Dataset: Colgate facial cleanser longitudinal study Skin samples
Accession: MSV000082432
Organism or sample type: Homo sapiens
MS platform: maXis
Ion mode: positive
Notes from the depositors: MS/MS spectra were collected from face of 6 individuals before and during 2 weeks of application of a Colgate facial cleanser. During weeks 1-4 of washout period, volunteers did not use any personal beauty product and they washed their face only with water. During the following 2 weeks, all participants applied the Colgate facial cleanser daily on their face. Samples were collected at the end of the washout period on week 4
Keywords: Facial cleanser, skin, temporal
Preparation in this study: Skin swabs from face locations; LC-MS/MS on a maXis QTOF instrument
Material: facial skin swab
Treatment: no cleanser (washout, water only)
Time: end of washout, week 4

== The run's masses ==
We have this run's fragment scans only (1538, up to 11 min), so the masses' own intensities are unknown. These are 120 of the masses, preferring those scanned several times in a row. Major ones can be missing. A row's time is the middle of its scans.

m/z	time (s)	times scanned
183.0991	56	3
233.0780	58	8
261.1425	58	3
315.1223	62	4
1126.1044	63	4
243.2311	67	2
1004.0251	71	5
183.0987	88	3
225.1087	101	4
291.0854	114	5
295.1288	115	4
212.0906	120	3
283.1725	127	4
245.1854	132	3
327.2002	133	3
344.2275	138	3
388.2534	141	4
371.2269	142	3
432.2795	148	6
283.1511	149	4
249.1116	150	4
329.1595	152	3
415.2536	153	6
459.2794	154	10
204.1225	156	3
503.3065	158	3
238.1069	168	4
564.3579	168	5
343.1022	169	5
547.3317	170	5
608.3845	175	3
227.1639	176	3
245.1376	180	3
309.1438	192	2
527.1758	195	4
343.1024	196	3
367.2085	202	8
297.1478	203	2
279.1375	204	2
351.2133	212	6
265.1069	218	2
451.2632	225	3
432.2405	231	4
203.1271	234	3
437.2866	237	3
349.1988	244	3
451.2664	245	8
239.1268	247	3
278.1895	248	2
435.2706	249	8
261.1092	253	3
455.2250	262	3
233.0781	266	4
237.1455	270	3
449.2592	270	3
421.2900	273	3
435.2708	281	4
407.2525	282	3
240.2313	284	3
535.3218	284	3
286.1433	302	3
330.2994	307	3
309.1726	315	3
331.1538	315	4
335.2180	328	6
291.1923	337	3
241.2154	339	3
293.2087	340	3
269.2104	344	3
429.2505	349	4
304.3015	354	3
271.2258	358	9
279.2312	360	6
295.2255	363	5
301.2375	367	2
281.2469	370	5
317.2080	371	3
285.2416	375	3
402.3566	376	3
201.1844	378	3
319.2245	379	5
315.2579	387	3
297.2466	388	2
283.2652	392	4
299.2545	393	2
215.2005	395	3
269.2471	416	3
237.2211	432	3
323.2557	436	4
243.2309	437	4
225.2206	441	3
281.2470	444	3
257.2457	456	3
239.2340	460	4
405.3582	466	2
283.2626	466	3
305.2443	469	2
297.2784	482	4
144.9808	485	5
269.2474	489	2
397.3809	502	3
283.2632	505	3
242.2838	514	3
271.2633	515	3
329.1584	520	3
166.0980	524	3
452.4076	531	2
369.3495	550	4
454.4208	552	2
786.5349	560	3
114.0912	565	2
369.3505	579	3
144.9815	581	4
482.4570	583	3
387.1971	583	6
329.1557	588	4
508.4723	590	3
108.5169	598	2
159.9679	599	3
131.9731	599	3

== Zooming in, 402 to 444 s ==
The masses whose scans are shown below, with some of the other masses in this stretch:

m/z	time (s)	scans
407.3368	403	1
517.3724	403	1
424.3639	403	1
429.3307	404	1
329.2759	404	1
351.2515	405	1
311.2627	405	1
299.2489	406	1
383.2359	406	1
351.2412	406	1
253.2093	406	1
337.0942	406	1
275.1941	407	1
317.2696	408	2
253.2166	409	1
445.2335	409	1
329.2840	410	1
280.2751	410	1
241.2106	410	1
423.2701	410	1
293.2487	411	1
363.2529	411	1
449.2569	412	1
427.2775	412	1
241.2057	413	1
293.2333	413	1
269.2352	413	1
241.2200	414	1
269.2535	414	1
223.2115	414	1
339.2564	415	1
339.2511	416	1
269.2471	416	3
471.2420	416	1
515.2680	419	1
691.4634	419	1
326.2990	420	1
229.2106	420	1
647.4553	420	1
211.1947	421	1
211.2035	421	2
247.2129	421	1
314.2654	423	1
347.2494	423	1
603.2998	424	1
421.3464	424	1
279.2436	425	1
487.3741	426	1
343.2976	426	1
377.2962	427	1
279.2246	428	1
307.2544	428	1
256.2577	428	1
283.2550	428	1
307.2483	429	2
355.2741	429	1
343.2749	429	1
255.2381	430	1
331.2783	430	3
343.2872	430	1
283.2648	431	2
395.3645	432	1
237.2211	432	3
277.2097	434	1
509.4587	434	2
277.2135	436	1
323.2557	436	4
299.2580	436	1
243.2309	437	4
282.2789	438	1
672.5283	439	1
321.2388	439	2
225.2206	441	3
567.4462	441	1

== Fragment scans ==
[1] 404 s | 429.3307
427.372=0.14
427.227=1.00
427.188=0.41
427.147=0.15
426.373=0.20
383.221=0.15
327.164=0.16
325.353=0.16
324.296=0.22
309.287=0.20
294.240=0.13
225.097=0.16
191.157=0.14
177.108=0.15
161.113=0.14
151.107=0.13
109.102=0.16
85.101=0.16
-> Fragments with one fitting formula: 151.107 C5H15N2O3+, 85.101 C6H13+.

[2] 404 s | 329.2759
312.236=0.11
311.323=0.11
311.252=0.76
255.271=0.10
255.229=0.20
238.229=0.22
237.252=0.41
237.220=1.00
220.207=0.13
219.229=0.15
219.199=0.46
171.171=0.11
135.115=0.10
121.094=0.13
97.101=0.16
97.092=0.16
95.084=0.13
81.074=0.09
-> Fragments with one fitting formula: 97.101 C7H13+.

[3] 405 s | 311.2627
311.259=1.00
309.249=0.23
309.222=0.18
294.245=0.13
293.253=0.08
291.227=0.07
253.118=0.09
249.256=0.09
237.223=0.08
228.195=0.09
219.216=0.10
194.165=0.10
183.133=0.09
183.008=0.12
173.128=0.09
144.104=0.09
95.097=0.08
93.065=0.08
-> Neutral losses: H2O to 293.253.

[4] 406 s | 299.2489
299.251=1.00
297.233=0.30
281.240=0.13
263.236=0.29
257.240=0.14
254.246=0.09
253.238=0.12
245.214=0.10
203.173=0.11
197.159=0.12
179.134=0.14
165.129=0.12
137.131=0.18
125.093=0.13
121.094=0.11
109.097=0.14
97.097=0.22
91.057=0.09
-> Neutral losses: H2O to 281.240, C2H2O to 257.240.

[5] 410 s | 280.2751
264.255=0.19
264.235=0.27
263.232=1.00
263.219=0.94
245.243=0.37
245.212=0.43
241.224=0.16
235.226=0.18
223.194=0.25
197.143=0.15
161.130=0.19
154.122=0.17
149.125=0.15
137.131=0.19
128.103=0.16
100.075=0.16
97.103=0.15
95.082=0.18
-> Unassigned.

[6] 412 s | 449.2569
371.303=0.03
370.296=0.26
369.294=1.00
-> [M+Na]+ of C20H42O7S; probably 2-[2-(2-tetradecoxyethoxy)ethoxy]ethyl hydrogen sulfate, CCCCCCCCCCCCCCOCCOCCOCCOS(=O)(=O)O or a near isomer. Estimated probability 0.79. Likely class: Organic sulfuric acids and derivatives.
Annotated peaks:
369.294 C20H42NaO4+ (loss of SO3)

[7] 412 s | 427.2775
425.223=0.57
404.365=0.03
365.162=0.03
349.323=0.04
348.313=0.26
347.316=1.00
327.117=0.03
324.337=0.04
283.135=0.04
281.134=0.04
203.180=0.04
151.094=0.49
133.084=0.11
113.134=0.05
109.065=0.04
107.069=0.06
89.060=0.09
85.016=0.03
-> Appears at about the same time as scan 6, and together they fit one molecule, C20H42O7S, as [M+Na]+ there and [M+H]+ here. Going by this scan only: Fragments with one fitting formula: 107.069 C4H11O3+, 89.060 C4H9O2+.

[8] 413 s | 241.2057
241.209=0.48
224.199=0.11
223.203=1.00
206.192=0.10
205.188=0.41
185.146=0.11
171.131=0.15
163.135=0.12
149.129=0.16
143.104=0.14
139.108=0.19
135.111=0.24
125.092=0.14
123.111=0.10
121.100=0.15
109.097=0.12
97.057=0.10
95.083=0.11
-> No confident match or formula.

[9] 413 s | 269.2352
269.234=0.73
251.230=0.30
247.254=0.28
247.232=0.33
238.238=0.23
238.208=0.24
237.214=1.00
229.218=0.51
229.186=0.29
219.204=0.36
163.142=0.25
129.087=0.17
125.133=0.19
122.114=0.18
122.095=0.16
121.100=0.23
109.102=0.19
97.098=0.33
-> Unassigned.

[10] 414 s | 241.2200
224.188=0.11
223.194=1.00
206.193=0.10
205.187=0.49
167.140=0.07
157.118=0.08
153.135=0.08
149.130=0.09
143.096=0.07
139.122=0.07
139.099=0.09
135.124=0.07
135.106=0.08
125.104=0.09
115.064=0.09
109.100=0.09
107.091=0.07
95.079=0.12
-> Unknown.

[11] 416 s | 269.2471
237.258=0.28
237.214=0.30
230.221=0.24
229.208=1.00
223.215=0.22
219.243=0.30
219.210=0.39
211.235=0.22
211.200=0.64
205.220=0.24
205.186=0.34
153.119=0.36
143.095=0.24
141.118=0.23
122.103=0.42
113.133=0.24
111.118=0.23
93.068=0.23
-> Fragments with one fitting formula: 113.133 C8H17+, 111.118 C8H15+.

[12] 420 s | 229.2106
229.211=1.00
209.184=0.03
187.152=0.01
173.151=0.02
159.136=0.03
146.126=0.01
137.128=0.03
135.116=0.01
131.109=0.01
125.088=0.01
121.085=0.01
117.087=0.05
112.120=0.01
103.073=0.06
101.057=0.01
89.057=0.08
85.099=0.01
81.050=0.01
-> No annotation.

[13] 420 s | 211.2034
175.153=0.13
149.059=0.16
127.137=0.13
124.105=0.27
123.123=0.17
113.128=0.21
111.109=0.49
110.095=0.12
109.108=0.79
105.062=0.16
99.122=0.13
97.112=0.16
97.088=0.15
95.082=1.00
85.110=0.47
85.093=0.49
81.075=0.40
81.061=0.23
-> Best ion formula, uncertain: C14H27O+. This scan alone may not settle the call. Much of the strong signal is not assigned to this ion.

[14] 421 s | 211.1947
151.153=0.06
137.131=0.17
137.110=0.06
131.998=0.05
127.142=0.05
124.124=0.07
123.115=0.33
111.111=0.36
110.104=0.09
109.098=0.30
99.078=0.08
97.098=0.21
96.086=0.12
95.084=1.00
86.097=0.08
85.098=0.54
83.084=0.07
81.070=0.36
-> Fragments with one fitting formula: 86.097 C5H12N+.

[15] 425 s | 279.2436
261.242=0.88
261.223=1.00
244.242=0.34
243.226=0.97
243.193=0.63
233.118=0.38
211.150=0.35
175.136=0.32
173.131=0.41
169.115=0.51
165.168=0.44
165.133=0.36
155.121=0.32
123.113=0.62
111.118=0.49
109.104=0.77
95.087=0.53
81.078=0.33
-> Fragments with one fitting formula: 111.118 C8H15+, 95.087 C7H11+.

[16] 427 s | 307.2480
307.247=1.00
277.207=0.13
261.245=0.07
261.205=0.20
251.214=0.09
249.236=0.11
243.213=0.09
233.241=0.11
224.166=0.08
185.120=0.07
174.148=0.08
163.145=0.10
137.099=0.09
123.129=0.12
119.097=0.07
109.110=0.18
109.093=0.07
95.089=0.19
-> Neutral losses: C2H6O to 261.205.

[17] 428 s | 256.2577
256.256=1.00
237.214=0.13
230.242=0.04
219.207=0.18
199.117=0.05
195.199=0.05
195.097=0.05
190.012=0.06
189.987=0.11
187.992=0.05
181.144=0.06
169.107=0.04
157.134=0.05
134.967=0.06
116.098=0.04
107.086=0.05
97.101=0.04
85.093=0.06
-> Unassigned.

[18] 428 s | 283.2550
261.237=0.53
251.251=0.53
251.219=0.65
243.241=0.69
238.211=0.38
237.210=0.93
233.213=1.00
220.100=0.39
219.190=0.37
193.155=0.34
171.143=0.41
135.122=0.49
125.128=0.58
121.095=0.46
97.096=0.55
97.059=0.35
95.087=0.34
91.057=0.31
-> Unassigned.

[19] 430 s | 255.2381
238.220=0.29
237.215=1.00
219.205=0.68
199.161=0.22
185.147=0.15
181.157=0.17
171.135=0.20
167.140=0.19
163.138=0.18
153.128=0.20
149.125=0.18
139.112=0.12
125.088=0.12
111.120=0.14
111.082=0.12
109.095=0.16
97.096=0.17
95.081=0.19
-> Not annotated.

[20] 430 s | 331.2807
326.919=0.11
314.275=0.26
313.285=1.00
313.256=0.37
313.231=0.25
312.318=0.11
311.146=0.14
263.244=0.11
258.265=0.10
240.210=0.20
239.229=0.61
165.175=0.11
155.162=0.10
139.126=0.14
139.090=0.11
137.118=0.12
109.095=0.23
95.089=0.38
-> The ion is C19H39O4+. This scan alone may not settle the call. Much of the strong signal is not assigned to this ion.

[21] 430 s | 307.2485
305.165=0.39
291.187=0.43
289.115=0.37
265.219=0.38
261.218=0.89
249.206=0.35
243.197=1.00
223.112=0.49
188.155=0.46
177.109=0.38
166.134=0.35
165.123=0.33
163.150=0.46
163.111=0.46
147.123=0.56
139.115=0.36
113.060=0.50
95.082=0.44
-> Fragments with one fitting formula: 147.123 C5H15N4O+.

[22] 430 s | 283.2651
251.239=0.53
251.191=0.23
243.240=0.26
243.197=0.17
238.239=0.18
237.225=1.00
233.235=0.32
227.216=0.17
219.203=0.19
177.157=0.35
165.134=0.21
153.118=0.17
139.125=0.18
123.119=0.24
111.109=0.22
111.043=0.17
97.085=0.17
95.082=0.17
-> The ion is C18H35O2+. This scan alone may not settle the call. Much of the strong signal is not assigned to this ion.

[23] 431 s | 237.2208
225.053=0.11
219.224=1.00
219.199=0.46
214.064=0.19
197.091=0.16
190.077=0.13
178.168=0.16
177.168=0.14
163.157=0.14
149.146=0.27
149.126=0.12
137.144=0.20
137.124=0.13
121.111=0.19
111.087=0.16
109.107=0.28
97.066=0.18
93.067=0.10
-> The ion is C16H29O+. This scan alone may not settle the call.

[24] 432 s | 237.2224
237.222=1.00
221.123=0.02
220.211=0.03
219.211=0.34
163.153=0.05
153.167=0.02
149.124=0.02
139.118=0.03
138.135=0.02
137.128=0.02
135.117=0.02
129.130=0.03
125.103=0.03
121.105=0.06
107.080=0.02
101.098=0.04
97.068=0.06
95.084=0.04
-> Ion C16H29O+, likely [M+H]+ of C16H28O; structure open. Estimated probability 0.72.
Annotated peaks:
135.117 C10H15+ (loss of C6H14O)
219.211 C16H27+ (loss of H2O)
237.222 C16H29O+ precursor

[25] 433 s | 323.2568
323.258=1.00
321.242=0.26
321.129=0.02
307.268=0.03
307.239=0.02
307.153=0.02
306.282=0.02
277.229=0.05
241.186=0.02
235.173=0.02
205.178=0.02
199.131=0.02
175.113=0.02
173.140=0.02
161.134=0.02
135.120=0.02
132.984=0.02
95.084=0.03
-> Ion C20H35O3+, likely [M+H]+ of C20H34O3; structure open.

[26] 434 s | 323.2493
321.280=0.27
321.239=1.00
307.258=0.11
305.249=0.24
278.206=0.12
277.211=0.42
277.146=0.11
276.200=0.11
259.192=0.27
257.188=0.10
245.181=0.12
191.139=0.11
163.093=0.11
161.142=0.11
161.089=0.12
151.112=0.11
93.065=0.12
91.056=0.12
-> Unassigned.

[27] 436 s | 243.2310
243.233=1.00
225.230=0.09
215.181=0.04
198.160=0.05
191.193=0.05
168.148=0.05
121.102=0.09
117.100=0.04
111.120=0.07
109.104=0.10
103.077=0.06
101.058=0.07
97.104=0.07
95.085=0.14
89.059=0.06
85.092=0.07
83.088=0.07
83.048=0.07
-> Ion C15H31O2+, likely [M+H]+ of C15H30O2; structure open.

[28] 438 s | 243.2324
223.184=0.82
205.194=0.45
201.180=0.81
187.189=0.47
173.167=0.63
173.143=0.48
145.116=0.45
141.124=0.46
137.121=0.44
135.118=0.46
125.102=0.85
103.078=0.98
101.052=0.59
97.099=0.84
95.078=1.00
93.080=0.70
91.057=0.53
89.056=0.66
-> Best ion formula, uncertain: C15H31O2+.

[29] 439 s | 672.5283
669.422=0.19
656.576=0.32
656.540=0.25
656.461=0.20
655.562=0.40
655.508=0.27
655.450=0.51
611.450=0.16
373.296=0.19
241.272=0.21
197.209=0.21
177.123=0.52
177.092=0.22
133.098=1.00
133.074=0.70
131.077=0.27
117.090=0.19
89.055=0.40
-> Best ion formula, uncertain: C34H74NO11+. This scan alone may not settle the call.

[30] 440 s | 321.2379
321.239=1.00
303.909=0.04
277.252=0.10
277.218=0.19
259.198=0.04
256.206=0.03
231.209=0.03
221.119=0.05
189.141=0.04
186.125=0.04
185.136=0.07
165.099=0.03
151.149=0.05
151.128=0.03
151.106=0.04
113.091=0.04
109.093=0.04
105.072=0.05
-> Best ion formula, uncertain: C18H34NaO3+. This scan alone may not settle the call.

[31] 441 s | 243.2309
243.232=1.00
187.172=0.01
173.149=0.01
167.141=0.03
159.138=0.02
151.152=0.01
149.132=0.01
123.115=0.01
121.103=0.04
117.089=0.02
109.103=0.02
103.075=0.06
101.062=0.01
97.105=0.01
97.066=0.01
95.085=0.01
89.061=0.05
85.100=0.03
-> The ion is C15H31O2+. This scan alone may not settle the call.

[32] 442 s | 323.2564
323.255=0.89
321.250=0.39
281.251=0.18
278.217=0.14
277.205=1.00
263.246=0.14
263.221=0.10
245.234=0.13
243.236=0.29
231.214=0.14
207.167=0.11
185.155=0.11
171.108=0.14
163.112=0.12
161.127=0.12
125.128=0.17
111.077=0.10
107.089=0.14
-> The ion is C20H35O3+. This scan alone may not settle the call. Much of the strong signal is not assigned to this ion.

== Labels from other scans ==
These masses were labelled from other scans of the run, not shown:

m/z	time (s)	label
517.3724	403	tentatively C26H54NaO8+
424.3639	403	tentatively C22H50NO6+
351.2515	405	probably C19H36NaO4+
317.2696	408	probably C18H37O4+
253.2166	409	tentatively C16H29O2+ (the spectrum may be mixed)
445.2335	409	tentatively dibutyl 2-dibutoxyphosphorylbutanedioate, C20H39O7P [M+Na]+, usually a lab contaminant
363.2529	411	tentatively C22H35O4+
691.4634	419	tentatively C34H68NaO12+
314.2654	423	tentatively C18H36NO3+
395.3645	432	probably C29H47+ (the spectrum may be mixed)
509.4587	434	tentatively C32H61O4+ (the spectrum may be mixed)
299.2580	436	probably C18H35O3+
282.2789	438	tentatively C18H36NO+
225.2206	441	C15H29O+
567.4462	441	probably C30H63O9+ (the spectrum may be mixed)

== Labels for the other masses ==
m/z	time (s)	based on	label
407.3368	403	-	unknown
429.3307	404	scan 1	unknown
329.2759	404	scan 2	unknown
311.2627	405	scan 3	unknown
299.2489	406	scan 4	unknown
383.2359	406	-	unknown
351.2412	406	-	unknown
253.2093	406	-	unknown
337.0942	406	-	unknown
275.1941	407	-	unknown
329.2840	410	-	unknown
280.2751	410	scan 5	unknown
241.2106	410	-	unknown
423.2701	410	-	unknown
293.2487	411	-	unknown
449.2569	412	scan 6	likely 2-[2-(2-tetradecoxyethoxy)ethoxy]ethyl hydrogen sulfate or an isomer, C20H42O7S [M+Na]+, usually a lab contaminant
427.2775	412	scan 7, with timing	probably [M+H]+ of the molecule that gives 449.2569 (C20H42O7S), usually a lab contaminant
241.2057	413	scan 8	unknown
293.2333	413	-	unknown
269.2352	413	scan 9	unknown
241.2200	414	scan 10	unknown
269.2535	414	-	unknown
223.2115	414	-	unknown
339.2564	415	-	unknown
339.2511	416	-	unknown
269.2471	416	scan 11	unknown
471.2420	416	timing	probably [M+2Na-H]+ of the molecule that gives 449.2569 (C20H42O7S), usually a lab contaminant
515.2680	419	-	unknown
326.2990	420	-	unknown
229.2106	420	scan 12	unknown
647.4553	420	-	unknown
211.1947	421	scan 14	unknown
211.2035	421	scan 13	tentatively C14H27O+ (the spectrum may be mixed)
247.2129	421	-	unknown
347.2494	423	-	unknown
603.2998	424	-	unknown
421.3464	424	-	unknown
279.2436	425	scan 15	unknown
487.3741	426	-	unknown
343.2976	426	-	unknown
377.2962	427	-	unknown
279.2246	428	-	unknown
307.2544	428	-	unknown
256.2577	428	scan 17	unknown
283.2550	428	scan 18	unknown
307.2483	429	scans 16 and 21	unknown
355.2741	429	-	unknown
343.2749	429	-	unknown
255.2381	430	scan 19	unknown
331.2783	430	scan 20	probably C19H39O4+ (the spectrum may be mixed)
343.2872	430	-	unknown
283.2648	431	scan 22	probably C18H35O2+ (the spectrum may be mixed)
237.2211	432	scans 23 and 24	probably C16H28O [M+H]+
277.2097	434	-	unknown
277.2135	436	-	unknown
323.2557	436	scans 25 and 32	probably C20H34O3 [M+H]+
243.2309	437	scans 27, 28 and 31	probably C15H30O2 [M+H]+
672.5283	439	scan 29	tentatively C34H74NO11+
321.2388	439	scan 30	tentatively C18H34NaO3+

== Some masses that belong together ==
- At 412 s, 3 masses probably come from one molecule, likely 2-[2-(2-tetradecoxyethoxy)ethoxy]ethyl hydrogen sulfate or an isomer (C20H42O7S), usually a lab contaminant: 449.2569 [M+Na]+, 427.2775 [M+H]+ and 471.2420 [M+2Na-H]+.